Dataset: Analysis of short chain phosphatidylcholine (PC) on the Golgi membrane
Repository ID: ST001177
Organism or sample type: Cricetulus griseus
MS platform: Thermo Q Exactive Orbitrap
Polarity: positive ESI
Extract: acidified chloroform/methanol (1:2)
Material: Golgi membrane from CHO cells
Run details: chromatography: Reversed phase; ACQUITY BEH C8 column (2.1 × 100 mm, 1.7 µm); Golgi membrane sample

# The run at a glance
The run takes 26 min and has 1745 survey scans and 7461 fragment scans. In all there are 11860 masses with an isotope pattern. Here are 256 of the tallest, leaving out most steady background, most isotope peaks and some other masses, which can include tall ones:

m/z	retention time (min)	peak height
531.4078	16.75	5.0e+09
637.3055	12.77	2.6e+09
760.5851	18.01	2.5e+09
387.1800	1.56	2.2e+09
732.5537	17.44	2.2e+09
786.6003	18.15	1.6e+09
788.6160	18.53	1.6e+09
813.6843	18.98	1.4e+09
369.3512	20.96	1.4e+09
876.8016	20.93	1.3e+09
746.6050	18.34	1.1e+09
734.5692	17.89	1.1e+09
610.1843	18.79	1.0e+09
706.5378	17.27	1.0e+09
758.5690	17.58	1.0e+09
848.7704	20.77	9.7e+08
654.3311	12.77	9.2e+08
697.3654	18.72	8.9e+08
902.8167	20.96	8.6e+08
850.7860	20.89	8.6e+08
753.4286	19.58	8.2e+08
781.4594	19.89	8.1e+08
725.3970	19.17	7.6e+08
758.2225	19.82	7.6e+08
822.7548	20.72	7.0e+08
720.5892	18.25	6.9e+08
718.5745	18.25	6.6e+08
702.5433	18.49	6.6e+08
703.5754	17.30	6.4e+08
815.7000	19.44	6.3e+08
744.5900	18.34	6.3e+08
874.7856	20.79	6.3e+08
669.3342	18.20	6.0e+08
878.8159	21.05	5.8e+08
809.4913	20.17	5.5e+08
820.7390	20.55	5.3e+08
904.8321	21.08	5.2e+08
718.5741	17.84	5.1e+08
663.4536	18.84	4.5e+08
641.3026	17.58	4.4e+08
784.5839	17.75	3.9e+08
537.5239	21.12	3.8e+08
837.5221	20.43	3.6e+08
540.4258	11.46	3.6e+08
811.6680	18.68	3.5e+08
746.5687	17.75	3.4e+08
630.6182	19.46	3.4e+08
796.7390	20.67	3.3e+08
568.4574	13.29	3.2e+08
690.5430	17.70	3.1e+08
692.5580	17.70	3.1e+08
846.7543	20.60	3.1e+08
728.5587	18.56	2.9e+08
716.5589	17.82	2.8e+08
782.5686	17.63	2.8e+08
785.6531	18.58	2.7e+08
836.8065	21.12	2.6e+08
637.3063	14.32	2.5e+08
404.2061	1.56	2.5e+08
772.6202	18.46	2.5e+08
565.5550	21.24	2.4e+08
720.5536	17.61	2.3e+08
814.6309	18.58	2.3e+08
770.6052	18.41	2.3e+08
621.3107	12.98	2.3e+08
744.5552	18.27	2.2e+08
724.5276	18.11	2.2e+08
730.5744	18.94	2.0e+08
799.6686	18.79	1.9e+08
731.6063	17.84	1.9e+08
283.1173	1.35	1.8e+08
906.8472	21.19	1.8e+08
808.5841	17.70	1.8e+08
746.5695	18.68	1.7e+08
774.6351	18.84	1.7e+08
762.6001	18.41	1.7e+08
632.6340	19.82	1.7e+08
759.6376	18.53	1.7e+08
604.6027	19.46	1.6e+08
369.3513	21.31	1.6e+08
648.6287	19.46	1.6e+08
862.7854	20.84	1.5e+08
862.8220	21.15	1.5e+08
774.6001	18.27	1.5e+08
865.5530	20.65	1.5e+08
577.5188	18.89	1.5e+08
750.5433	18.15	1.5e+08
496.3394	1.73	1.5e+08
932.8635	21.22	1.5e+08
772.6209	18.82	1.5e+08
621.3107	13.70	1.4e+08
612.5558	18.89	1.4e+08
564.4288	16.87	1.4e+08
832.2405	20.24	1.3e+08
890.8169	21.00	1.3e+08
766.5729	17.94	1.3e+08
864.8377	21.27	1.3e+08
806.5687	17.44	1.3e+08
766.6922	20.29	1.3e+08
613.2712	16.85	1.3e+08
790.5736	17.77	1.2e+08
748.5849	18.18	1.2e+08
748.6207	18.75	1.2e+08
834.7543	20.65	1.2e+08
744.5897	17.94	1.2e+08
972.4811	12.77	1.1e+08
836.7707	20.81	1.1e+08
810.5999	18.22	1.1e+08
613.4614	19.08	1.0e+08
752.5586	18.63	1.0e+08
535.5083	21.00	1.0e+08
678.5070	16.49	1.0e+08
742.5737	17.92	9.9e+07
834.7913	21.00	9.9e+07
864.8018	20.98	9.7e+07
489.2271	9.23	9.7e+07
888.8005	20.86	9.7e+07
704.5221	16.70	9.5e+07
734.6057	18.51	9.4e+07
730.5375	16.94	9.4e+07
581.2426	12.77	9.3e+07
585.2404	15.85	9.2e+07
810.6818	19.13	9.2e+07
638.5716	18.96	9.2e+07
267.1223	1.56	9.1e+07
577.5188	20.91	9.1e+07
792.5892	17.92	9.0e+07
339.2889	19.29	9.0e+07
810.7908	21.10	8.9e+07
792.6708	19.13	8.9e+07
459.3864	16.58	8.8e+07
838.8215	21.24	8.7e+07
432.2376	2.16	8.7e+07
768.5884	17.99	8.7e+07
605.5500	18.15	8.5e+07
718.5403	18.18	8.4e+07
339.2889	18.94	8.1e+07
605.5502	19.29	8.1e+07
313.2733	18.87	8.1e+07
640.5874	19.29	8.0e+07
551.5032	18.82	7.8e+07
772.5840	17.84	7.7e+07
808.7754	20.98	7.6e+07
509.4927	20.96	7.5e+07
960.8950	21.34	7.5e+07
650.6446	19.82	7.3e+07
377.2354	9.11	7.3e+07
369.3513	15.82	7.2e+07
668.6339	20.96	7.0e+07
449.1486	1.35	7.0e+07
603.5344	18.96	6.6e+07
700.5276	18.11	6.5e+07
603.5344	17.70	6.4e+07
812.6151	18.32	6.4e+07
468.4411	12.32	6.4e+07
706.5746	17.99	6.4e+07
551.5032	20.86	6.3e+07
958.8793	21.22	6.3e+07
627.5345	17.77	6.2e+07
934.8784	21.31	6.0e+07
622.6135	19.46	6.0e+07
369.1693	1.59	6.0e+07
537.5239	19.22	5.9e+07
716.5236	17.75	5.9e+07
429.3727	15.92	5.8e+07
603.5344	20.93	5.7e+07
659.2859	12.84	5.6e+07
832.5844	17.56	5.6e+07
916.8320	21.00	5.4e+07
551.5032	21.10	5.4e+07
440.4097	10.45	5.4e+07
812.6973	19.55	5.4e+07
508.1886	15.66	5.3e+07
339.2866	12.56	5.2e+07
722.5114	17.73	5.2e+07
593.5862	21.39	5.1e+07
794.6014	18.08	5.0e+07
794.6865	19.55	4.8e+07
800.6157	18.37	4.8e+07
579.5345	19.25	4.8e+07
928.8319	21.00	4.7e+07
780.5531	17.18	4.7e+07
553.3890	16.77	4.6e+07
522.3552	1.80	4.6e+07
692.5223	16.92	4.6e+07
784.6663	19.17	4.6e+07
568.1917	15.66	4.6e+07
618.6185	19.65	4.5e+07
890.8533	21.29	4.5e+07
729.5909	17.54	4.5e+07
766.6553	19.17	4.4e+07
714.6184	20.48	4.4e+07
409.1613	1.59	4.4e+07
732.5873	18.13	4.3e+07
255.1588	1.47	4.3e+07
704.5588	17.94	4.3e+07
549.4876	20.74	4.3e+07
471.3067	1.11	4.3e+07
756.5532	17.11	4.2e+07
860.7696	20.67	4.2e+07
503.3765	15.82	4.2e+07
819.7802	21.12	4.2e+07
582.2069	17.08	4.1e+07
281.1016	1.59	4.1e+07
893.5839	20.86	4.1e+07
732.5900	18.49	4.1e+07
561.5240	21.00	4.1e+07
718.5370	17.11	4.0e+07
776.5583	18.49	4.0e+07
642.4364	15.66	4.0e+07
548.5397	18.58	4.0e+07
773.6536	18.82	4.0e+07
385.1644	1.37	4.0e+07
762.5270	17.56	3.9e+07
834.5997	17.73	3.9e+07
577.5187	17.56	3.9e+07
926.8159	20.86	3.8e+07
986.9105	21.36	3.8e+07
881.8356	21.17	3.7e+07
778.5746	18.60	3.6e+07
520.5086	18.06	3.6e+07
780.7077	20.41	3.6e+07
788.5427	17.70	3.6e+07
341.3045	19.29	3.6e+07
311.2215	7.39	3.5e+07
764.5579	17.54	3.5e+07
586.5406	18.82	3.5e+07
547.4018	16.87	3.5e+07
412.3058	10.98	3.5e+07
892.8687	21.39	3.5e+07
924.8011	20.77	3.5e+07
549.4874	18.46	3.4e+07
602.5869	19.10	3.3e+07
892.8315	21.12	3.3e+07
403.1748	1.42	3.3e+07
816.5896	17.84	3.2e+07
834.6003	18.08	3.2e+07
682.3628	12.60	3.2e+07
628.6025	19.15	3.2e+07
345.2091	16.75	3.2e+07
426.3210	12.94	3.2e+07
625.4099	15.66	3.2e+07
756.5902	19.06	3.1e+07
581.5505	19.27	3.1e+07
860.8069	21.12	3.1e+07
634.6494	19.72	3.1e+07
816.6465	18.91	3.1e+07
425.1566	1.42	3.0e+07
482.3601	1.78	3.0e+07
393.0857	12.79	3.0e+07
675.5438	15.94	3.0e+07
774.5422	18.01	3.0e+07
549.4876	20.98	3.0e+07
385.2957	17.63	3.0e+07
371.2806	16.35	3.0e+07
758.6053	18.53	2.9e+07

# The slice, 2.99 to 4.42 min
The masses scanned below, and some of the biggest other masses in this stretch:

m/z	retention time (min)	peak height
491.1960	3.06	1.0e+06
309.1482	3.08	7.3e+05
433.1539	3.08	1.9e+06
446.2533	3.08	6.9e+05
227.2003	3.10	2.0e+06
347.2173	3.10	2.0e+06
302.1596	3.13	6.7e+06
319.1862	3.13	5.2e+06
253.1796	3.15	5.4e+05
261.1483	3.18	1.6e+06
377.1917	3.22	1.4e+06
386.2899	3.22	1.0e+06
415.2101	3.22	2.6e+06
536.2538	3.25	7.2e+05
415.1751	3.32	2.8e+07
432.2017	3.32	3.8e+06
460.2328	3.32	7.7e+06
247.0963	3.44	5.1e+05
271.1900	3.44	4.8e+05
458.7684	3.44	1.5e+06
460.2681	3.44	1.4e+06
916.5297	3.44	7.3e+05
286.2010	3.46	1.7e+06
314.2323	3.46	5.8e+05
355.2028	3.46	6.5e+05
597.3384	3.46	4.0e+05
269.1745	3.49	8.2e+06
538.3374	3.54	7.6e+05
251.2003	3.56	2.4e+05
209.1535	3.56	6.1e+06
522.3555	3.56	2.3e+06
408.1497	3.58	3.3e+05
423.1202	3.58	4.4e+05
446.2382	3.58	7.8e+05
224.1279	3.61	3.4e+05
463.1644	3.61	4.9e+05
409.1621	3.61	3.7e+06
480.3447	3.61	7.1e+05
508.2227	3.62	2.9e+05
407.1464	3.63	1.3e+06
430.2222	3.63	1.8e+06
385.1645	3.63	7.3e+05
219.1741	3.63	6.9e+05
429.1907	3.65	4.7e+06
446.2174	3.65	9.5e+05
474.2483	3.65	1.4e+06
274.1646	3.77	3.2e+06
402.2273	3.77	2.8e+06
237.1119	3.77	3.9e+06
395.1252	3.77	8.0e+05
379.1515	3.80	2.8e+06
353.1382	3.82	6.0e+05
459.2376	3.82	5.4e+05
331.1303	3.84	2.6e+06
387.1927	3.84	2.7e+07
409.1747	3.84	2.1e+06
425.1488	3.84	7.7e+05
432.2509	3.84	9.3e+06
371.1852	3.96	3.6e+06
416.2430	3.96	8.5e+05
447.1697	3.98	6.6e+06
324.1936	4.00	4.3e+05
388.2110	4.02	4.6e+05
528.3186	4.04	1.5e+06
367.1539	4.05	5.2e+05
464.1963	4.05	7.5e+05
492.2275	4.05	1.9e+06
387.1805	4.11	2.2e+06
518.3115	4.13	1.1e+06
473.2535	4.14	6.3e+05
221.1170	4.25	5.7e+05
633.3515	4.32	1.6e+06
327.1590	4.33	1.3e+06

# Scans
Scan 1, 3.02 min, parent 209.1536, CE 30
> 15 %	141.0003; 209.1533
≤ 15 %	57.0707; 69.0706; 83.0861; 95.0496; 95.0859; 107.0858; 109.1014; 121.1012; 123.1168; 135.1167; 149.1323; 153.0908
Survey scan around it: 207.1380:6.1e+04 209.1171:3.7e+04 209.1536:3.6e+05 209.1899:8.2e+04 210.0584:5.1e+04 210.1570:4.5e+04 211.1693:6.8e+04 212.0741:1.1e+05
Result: C13H21O2+; most likely C13H20O2 as [M+H]+. No structure assigned.
Peaks: m/z 57.0707 C4H9+ | m/z 69.0706 C5H9+ | m/z 83.0861 C6H11+ | m/z 95.0496 C6H7O+ | m/z 95.0859 C7H11+ | m/z 107.0858 C8H11+ | m/z 109.1014 C8H13+ | m/z 121.1012 C9H13+ loss of C4H8O2 | m/z 135.1167 C10H15+ loss of C3H6O2 | m/z 149.1323 C11H17+ loss of C2H4O2 | m/z 153.0908 C9H13O2+ loss of C4H8 | m/z 209.1533 precursor

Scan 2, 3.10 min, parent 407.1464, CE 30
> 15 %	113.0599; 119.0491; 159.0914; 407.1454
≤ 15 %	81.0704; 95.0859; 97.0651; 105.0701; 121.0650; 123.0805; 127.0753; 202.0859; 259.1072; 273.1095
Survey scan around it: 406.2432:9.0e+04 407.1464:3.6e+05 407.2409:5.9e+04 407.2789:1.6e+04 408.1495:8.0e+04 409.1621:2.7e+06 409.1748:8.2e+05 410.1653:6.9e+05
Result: C22H24NaO6+; most likely C22H24O6 as [M+Na]+. No structure assigned. This scan alone may not settle the call.
Peaks: m/z 81.0704 C6H9+ | m/z 95.0859 C7H11+ | m/z 97.0651 C6H9O+ | m/z 105.0701 C8H9+ | m/z 113.0599 C6H9O2+ | m/z 119.0491 C8H7O+ | m/z 121.0650 C8H9O+ | m/z 123.0805 C8H11O+ | m/z 127.0753 C7H11O2+ | m/z 273.1095 C14H18NaO4+ | m/z 407.1454 precursor

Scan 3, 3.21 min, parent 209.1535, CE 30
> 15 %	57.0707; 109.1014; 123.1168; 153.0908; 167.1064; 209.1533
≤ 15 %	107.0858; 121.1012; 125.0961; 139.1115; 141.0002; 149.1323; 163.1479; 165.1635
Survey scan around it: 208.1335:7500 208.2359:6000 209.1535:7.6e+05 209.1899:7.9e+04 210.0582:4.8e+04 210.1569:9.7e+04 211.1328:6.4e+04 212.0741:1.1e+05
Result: Composition C13H21O2+; not identified further.
Peaks: m/z 57.0707 C4H9+ | m/z 107.0858 C8H11+ | m/z 109.1014 C8H13+ | m/z 121.1012 C9H13+ loss of C4H8O2 | m/z 125.0961 C8H13O+ loss of C5H8O | m/z 139.1115 C9H15O+ loss of C4H6O | m/z 149.1323 C11H17+ loss of C2H4O2 | m/z 153.0908 C9H13O2+ loss of C4H8 | m/z 163.1479 C12H19+ loss of CH2O2 | m/z 165.1635 C12H21+ loss of CO2 | m/z 167.1064 C10H15O2+ loss of C3H6 | m/z 209.1533 precursor

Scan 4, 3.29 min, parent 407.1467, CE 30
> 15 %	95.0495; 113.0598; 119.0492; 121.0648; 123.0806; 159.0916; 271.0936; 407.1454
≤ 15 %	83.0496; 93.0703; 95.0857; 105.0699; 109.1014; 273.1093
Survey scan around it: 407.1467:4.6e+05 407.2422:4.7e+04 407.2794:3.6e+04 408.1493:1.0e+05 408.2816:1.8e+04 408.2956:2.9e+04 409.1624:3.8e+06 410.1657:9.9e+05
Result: C22H24NaO6+; most likely C22H24O6 as [M+Na]+. No structure assigned.
Peaks: m/z 83.0496 C5H7O+ | m/z 93.0703 C7H9+ | m/z 95.0495 C6H7O+ | m/z 95.0857 C7H11+ | m/z 105.0699 C8H9+ | m/z 109.1014 C8H13+ | m/z 113.0598 C6H9O2+ | m/z 119.0492 C8H7O+ | m/z 121.0648 C8H9O+ | m/z 123.0806 C8H11O+ | m/z 271.0936 C14H16NaO4+ | m/z 273.1093 C14H18NaO4+ | m/z 407.1454 precursor

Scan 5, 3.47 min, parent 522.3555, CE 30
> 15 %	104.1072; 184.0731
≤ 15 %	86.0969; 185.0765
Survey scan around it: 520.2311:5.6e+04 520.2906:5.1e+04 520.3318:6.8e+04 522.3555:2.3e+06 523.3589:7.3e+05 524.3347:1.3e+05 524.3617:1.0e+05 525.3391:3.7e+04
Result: Lipid: LPC 18:1 (C26H52NO7P, [M+H]+).
Peaks: m/z 86.0969 C5H12N+ | m/z 104.1072 C5H14NO+ | m/z 184.0731 C5H15NO4P+

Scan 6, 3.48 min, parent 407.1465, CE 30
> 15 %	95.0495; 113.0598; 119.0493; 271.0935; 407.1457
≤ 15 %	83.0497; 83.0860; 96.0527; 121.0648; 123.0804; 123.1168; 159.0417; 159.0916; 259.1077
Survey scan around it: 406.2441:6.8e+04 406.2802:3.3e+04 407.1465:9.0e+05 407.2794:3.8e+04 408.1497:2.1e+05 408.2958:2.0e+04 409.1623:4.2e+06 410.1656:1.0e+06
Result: C22H24NaO6+; most likely C22H24O6 as [M+Na]+. No structure assigned.
Peaks: m/z 83.0497 C5H7O+ | m/z 83.0860 C6H11+ | m/z 95.0495 C6H7O+ | m/z 113.0598 C6H9O2+ | m/z 119.0493 C8H7O+ | m/z 121.0648 C8H9O+ | m/z 123.0804 C8H11O+ | m/z 159.0417 C8H8NaO2+ | m/z 407.1457 precursor

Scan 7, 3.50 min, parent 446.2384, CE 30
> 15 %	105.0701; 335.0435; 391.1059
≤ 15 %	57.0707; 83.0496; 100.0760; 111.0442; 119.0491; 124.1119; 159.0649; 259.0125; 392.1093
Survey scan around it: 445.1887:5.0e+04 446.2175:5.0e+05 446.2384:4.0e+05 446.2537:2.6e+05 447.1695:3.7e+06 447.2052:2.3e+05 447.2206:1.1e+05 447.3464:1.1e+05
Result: Fragments with one fitting formula: 124.1119 C8H14N+, 105.0701 C8H9+, 83.0496 C5H7O+. Formula: undetermined. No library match. The spectrum may be mixed.

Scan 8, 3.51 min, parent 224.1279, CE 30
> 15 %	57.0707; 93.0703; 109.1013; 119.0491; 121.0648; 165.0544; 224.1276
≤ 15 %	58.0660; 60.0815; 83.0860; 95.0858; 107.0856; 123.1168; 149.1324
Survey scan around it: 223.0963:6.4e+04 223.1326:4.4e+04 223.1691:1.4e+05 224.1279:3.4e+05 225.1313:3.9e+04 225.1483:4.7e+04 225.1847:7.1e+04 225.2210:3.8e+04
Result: Composition C12H18NO3+; not identified further.
Peaks: m/z 57.0707 C4H9+ | m/z 58.0660 C3H8N+ | m/z 60.0815 C3H10N+ | m/z 83.0860 C6H11+ | m/z 93.0703 C7H9+ | m/z 95.0858 C7H11+ | m/z 107.0856 C8H11+ | m/z 109.1013 C8H13+ | m/z 119.0491 C8H7O+ | m/z 121.0648 C8H9O+ | m/z 149.1324 C11H17+ loss of CHNO3 | m/z 165.0544 C9H9O3+ loss of C3H9N | m/z 224.1276 precursor

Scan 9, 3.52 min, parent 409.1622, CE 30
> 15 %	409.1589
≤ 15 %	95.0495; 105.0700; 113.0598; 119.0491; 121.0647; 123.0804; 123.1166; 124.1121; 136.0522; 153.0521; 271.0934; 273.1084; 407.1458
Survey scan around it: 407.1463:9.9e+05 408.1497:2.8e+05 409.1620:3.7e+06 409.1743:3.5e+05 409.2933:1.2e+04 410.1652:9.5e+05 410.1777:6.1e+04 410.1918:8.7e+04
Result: Fragments with one fitting formula: 124.1121 C8H14N+, 123.0804 C8H11O+, 121.0647 C8H9O+, 113.0598 C6H9O2+, 105.0700 C8H9+, 95.0495 C6H7O+. Formula: undetermined. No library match.

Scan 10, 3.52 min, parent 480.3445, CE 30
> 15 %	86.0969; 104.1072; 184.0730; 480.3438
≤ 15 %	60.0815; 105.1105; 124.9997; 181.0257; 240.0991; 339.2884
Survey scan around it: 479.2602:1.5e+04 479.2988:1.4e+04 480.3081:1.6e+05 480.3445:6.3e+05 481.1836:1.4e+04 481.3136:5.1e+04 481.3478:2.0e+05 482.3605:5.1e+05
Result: C24H51NO6P+; most likely C24H50NO6P as [M+H]+. No structure assigned.
Peaks: m/z 60.0815 C3H10N+ | m/z 86.0969 C5H12N+ | m/z 104.1072 C5H14NO+ | m/z 124.9997 C2H6O4P+ | m/z 181.0257 C5H10O5P+ | m/z 184.0730 C5H15NO4P+ | m/z 240.0991 C8H19NO5P+ | m/z 480.3438 precursor

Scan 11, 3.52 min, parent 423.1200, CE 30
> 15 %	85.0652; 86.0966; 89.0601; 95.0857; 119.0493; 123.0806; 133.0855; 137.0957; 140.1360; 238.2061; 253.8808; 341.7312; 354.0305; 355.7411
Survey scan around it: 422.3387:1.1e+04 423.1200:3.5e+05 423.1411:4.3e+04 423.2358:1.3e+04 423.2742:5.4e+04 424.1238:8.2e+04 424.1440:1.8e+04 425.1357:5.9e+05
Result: This mass peaks at the same time as that of scan 2, and the two masses fit one molecule, C22H24O6, as [M+Na]+ there and [M+K]+ here. Without that clue: Fragments with one fitting formula: 123.0806 C8H11O+, 95.0857 C7H11+, 89.0601 C4H9O2+, 86.0966 C5H12N+, 85.0652 C5H9O+. Formula: undetermined. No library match.

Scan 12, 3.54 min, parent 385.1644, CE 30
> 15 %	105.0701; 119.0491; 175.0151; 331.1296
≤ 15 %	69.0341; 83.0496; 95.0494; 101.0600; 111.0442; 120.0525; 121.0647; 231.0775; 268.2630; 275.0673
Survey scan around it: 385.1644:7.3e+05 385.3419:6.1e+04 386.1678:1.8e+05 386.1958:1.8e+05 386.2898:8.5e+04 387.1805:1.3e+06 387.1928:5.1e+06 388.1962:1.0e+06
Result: C22H25O6+; most likely C22H24O6 as [M+H]+. No structure assigned. Another ion of the same compound would help confirm this.
Peaks: m/z 83.0496 C5H7O+ | m/z 95.0494 C6H7O+ | m/z 105.0701 C8H9+ | m/z 111.0442 C6H7O2+ | m/z 119.0491 C8H7O+ | m/z 121.0647 C8H9O+

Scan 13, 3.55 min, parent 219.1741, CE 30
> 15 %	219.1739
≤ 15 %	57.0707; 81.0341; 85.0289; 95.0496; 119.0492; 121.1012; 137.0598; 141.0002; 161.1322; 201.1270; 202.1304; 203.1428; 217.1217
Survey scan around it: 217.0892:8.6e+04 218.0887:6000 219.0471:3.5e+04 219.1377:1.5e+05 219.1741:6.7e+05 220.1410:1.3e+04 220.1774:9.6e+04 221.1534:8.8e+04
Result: Composition C15H23O+; not identified further.

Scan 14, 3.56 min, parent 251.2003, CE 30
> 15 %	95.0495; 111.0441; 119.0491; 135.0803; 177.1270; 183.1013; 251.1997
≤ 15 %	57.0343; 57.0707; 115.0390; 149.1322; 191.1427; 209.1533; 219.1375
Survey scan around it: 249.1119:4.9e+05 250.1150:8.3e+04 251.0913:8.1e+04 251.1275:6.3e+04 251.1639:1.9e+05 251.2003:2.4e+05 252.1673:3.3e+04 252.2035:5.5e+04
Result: C16H27O2+; most likely C16H26O2 as [M+H]+. No structure assigned.
Chance of each structure for C16H26O2 [M+H]+: 15% Sclareolide, CC1(C)CCCC2(C)C1CCC1(C)OC(=O)CC12 | 5% CC1CCC23CC1C(C)(C)C2CCC3(C)C(=O)O | 80% not listed
Peaks: m/z 57.0343 C3H5O+ | m/z 57.0707 C4H9+ | m/z 95.0495 C6H7O+ | m/z 111.0441 C6H7O2+ | m/z 119.0491 C8H7O+ | m/z 135.0803 C9H11O+ | m/z 149.1322 C11H17+ | m/z 177.1270 C12H17O+ loss of C4H10O | m/z 191.1427 C13H19O+ loss of C3H8O | m/z 209.1533 C13H21O2+ loss of C3H6 | m/z 251.1997 precursor

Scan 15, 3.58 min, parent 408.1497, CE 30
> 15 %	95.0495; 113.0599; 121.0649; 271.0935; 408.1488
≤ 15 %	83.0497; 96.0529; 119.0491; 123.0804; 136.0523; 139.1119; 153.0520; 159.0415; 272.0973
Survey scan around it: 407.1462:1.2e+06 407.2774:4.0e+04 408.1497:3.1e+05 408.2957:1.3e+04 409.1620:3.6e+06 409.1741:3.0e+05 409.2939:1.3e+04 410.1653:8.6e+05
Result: C22H24NaO6+; most likely C22H24O6 as [M+Na]+. No structure assigned. Likely class: Benzene and substituted derivatives. What was isolated is the M+1 isotope of that ion.

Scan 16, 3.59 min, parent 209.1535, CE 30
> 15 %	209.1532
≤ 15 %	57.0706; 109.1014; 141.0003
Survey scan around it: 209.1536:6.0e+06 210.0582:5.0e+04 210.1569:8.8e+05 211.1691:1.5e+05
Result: Best ion formula, uncertain: C13H21O2+.
Peaks: m/z 57.0706 C4H9+ | m/z 109.1014 C8H13+ | m/z 209.1532 precursor

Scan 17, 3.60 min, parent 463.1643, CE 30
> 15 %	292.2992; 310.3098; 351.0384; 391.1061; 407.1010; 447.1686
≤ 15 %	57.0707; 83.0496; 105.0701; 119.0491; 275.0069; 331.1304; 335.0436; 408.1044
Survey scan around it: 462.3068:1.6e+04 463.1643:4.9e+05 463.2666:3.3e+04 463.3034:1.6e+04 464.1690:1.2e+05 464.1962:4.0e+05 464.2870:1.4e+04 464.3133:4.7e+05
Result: Fragments with one fitting formula: 105.0701 C8H9+, 83.0496 C5H7O+. Formula: undetermined. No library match.

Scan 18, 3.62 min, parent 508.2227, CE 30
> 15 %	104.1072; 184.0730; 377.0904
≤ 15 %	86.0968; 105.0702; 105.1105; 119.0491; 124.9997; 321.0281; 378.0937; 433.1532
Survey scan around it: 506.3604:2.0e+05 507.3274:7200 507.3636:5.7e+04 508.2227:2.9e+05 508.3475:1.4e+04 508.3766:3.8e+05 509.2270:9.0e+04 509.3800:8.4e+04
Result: Fragments with one fitting formula: 104.1072 C5H14NO+, 86.0968 C5H12N+. Formula: undetermined. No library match. The spectrum may be mixed.

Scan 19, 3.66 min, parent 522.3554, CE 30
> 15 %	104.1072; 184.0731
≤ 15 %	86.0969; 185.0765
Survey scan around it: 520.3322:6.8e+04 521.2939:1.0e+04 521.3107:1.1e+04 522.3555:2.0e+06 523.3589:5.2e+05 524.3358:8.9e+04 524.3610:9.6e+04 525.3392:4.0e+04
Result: lysophosphatidylcholine; LPC 18:1; C26H52NO7P; [M+H]+.
Peaks: m/z 86.0969 C5H12N+ | m/z 104.1072 C5H14NO+ | m/z 184.0731 C5H15NO4P+

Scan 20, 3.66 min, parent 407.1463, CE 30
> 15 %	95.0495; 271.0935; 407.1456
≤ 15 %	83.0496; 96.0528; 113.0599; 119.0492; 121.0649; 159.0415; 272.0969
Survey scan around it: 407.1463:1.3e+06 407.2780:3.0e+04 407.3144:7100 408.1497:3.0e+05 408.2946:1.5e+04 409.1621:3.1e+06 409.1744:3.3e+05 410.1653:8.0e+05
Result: C22H24NaO6+; most likely C22H24O6 as [M+Na]+. No structure assigned.
Peaks: m/z 83.0496 C5H7O+ | m/z 95.0495 C6H7O+ | m/z 113.0599 C6H9O2+ | m/z 119.0492 C8H7O+ | m/z 159.0415 C8H8NaO2+ | m/z 407.1456 precursor

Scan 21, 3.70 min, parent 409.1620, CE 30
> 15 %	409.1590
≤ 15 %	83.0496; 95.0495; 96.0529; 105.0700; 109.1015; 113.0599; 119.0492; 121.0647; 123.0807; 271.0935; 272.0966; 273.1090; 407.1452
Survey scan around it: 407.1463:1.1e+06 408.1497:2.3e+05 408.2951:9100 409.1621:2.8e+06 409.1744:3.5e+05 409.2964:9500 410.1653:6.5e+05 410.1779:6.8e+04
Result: Fragments with one fitting formula: 123.0807 C8H11O+, 121.0647 C8H9O+, 113.0599 C6H9O2+, 109.1015 C8H13+, 105.0700 C8H9+, 95.0495 C6H7O+, 83.0496 C5H7O+. Formula: undetermined. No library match.

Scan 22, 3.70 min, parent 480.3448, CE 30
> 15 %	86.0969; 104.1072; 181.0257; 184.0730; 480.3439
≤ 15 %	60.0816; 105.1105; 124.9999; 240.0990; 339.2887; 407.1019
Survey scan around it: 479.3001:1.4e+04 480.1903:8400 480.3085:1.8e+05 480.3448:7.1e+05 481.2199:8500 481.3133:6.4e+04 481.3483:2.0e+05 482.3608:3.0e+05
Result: C24H51NO6P+; most likely C24H50NO6P as [M+H]+. No structure assigned.
Peaks: m/z 86.0969 C5H12N+ | m/z 104.1072 C5H14NO+ | m/z 124.9999 C2H6O4P+ | m/z 181.0257 C5H10O5P+ | m/z 184.0730 C5H15NO4P+ | m/z 240.0990 C8H19NO5P+ | m/z 339.2887 C21H39O3+ | m/z 480.3439 precursor

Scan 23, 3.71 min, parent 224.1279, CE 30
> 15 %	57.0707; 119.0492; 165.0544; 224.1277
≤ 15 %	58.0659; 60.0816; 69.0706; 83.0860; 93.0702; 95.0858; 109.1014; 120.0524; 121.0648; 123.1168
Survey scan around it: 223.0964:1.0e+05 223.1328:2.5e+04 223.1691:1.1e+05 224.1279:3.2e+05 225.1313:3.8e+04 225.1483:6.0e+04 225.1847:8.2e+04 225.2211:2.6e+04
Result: Composition C12H18NO3+; not identified further.
Peaks: m/z 57.0707 C4H9+ | m/z 58.0659 C3H8N+ | m/z 60.0816 C3H10N+ | m/z 69.0706 C5H9+ | m/z 83.0860 C6H11+ | m/z 93.0702 C7H9+ | m/z 95.0858 C7H11+ | m/z 109.1014 C8H13+ | m/z 119.0492 C8H7O+ | m/z 121.0648 C8H9O+ | m/z 165.0544 C9H9O3+ loss of C3H9N | m/z 224.1277 precursor

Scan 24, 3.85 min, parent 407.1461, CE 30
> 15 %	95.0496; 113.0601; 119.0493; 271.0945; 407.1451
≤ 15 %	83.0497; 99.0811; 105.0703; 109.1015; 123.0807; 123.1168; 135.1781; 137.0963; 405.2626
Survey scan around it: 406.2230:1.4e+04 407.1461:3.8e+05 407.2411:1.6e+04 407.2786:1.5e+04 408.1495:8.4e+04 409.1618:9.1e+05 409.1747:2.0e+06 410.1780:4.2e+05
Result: C22H24NaO6+; most likely C22H24O6 as [M+Na]+. No structure assigned.
Chance of each structure for C22H24O6 [M+Na]+: 12% COC1CC(OC(=O)c2ccc(C)cc2)C(COC(=O)c2ccc(C)cc2)O1 | 10% COC1CC(OC(=O)c2ccc(C)cc2)C(OC(=O)c2ccc(C)cc2)CO1 | 78% not listed
Peaks: m/z 83.0497 C5H7O+ | m/z 95.0496 C6H7O+ | m/z 99.0811 C6H11O+ | m/z 105.0703 C8H9+ | m/z 109.1015 C8H13+ | m/z 113.0601 C6H9O2+ | m/z 119.0493 C8H7O+ | m/z 123.0807 C8H11O+ | m/z 137.0963 C9H13O+ | m/z 271.0945 C14H16NaO4+ | m/z 407.1451 precursor

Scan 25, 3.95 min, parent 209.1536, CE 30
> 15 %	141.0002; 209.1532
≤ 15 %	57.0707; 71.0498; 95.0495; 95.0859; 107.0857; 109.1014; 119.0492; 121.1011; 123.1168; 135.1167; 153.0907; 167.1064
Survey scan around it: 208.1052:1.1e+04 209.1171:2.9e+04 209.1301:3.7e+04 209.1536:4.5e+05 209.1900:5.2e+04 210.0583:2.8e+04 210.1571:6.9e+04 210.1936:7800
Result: Composition C13H21O2+; not identified further.
Peaks: m/z 57.0707 C4H9+ | m/z 71.0498 C4H7O+ | m/z 95.0495 C6H7O+ | m/z 95.0859 C7H11+ | m/z 107.0857 C8H11+ | m/z 109.1014 C8H13+ | m/z 121.1011 C9H13+ loss of C4H8O2 | m/z 135.1167 C10H15+ loss of C3H6O2 | m/z 153.0907 C9H13O2+ loss of C4H8 | m/z 167.1064 C10H15O2+ loss of C3H6 | m/z 209.1532 precursor

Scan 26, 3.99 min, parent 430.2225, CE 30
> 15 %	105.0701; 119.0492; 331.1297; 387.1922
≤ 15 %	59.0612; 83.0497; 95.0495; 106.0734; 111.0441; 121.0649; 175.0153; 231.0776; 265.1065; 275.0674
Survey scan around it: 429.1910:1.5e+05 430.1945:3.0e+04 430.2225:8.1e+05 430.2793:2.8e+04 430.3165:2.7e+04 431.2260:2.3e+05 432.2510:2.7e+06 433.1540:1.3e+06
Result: Fragments with one fitting formula: 121.0649 C8H9O+, 111.0441 C6H7O2+, 105.0701 C8H9+, 95.0495 C6H7O+, 83.0497 C5H7O+. Formula: undetermined. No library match.

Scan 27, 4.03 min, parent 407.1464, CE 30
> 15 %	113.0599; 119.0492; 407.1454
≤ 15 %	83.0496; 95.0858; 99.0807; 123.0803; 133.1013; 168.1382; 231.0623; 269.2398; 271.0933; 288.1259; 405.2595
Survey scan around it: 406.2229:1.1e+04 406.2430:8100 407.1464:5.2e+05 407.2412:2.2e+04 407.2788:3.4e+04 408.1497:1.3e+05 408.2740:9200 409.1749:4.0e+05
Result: Best ion formula, uncertain: C22H24NaO6+.
Chance of each structure for C22H24O6 [M+Na]+: 24% COC1CC(OC(=O)c2ccc(C)cc2)C(COC(=O)c2ccc(C)cc2)O1 | 7% COC1CC(OC(=O)c2ccc(C)cc2)C(OC(=O)c2ccc(C)cc2)CO1 | 6% C=C(C)C(=O)OCCOc1cc(CCO)ccc1OC(=O)c1ccc(C)cc1 | 63% not listed
Peaks: m/z 83.0496 C5H7O+ | m/z 95.0858 C7H11+ | m/z 99.0807 C6H11O+ | m/z 113.0599 C6H9O2+ | m/z 119.0492 C8H7O+ | m/z 123.0803 C8H11O+ | m/z 133.1013 C10H13+ | m/z 231.0623 C11H12NaO4+ | m/z 407.1454 precursor

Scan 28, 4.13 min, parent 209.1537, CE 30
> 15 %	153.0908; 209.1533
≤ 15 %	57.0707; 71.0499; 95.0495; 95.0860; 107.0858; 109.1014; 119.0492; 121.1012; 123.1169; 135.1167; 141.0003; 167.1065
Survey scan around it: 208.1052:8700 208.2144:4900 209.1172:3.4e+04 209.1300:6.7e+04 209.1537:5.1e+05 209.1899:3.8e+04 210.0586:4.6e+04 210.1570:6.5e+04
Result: C13H21O2+; most likely C13H20O2 as [M+H]+. No structure assigned.
Peaks: m/z 57.0707 C4H9+ | m/z 71.0499 C4H7O+ | m/z 95.0495 C6H7O+ | m/z 95.0860 C7H11+ | m/z 107.0858 C8H11+ | m/z 109.1014 C8H13+ | m/z 121.1012 C9H13+ loss of C4H8O2 | m/z 135.1167 C10H15+ loss of C3H6O2 | m/z 153.0908 C9H13O2+ loss of C4H8 | m/z 167.1065 C10H15O2+ loss of C3H6 | m/z 209.1533 precursor

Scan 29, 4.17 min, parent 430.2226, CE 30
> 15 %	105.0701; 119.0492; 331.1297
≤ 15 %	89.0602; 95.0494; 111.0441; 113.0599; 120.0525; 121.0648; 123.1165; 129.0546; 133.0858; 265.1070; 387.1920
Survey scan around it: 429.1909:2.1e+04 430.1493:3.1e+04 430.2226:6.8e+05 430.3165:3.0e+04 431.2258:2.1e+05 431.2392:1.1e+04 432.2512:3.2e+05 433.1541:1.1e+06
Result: Fragments with one fitting formula: 133.0858 C6H13O3+, 129.0546 C6H9O3+, 121.0648 C8H9O+, 111.0441 C6H7O2+, 105.0701 C8H9+, 95.0494 C6H7O+, 89.0602 C4H9O2+. Formula: undetermined. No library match.

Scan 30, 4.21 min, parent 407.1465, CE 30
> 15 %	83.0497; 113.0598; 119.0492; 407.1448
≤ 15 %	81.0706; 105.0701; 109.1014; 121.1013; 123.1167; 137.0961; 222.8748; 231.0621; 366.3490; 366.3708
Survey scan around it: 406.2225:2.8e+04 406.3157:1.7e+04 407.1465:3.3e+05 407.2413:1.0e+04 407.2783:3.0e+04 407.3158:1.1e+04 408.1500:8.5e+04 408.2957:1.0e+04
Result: Fragments with one fitting formula: 137.0961 C9H13O+, 113.0598 C6H9O2+, 109.1014 C8H13+, 105.0701 C8H9+, 83.0497 C5H7O+, 81.0706 C6H9+. Tentative formulas, best first: C22H24NaO6+ 0.44. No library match.

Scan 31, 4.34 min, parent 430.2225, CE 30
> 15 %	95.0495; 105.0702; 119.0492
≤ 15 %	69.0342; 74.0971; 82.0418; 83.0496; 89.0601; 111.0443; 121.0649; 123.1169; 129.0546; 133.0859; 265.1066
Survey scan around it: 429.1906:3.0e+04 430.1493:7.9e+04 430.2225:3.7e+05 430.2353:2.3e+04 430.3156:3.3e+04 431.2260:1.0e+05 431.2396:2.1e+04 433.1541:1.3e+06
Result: Tentative formulas, best first: C24H32NO6+ 0.89. If C24H32NO6+: fragments: 265.1066 C14H17O5+, 129.0546 C6H9O3+, 121.0649 C8H9O+, 119.0492 C8H7O+, 111.0443 C6H7O2+, 105.0702 C8H9+, 95.0495 C6H7O+, 83.0496 C5H7O+, 69.0342 C4H5O+. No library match.

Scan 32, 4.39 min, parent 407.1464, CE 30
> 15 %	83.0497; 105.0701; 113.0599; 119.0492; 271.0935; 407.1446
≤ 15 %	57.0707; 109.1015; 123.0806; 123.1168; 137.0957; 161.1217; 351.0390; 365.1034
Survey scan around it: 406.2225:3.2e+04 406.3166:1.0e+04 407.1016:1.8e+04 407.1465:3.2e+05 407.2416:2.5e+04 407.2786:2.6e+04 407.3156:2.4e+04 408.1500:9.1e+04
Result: Fragments with one fitting formula: 113.0599 C6H9O2+, 109.1015 C8H13+, 105.0701 C8H9+, 83.0497 C5H7O+. Formula: undetermined. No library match.

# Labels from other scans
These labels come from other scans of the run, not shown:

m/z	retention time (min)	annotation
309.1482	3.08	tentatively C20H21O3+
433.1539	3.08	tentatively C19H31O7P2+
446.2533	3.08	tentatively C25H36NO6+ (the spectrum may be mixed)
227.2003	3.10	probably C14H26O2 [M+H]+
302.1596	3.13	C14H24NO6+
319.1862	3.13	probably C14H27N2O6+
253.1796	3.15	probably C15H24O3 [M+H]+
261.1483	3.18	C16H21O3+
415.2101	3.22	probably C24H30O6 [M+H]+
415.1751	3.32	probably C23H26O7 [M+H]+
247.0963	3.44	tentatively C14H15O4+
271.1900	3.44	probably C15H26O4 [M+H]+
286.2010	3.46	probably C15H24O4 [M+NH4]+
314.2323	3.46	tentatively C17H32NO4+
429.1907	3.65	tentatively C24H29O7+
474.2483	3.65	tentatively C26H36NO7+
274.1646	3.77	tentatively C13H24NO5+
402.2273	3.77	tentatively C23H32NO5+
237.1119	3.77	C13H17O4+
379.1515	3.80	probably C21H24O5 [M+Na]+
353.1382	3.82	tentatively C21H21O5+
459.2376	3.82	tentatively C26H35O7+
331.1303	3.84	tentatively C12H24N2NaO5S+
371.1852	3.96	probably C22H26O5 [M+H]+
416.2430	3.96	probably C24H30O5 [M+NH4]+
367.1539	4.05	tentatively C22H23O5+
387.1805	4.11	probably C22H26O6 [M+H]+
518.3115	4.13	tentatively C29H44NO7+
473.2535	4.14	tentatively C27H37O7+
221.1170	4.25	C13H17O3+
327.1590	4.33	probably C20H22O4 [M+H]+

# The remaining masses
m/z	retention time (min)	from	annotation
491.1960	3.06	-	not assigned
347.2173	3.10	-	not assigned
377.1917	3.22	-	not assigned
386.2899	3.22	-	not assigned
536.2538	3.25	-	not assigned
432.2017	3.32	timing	probably [M+NH4]+ of the molecule that gives 415.1751 (C23H26O7)
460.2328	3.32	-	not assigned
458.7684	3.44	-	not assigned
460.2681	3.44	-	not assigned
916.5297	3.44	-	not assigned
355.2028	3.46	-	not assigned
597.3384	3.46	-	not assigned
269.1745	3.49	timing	probably [M+H]+ of the molecule that gives 286.2010 (C15H24O4)
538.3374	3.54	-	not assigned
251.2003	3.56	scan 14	probably C16H26O2 [M+H]+
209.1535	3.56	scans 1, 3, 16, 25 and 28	probably C13H20O2 [M+H]+
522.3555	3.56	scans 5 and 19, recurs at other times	LPC 18:1, C26H52NO7P [M+H]+ (perhaps background, or a peak's tail)
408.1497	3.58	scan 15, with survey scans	probably an isotope peak of 407.1464
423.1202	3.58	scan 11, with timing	probably [M+K]+ of the molecule that gives 407.1464 (C22H24O6)
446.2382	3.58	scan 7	not assigned
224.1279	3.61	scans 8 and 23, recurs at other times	C12H18NO3+ (perhaps background, or a peak's tail)
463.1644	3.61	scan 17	not assigned
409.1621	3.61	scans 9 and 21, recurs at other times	not assigned (perhaps background, or a peak's tail)
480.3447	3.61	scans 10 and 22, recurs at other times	probably C24H50NO6P [M+H]+ (perhaps background, or a peak's tail)
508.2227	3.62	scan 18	not assigned
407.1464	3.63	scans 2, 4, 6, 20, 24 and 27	probably C22H24O6 [M+Na]+
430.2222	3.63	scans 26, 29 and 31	not assigned
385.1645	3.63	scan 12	probably C22H24O6 [M+H]+
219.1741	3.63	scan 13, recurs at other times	probably C15H23O+ (perhaps background, or a peak's tail)
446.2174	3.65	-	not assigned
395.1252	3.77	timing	probably [M+K]+ of the molecule that gives 379.1515 (C21H24O5)
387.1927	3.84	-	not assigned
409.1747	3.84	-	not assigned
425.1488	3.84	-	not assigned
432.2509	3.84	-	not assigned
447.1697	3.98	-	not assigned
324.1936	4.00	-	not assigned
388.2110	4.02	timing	probably [M+NH4]+ of the molecule that gives 371.1852 (C22H26O5)
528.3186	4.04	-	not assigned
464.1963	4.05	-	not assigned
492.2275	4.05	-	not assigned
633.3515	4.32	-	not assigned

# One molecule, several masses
- At 3.32 min, 2 masses probably come from one molecule, C23H26O7: 415.1751 [M+H]+ and 432.2017 [M+NH4]+.
- At 3.46 min, 2 masses probably come from one molecule, C15H24O4: 286.2010 [M+NH4]+ and 269.1745 [M+H]+.
- At 3.63 min, 2 masses probably come from one molecule, C22H24O6: 407.1464 [M+Na]+ and 423.1202 [M+K]+.
- At 3.80 min, 2 masses probably come from one molecule, C21H24O5: 379.1515 [M+Na]+ and 395.1252 [M+K]+.
- At 3.96 min, 2 masses probably come from one molecule, C22H26O5: 371.1852 [M+H]+ and 388.2110 [M+NH4]+.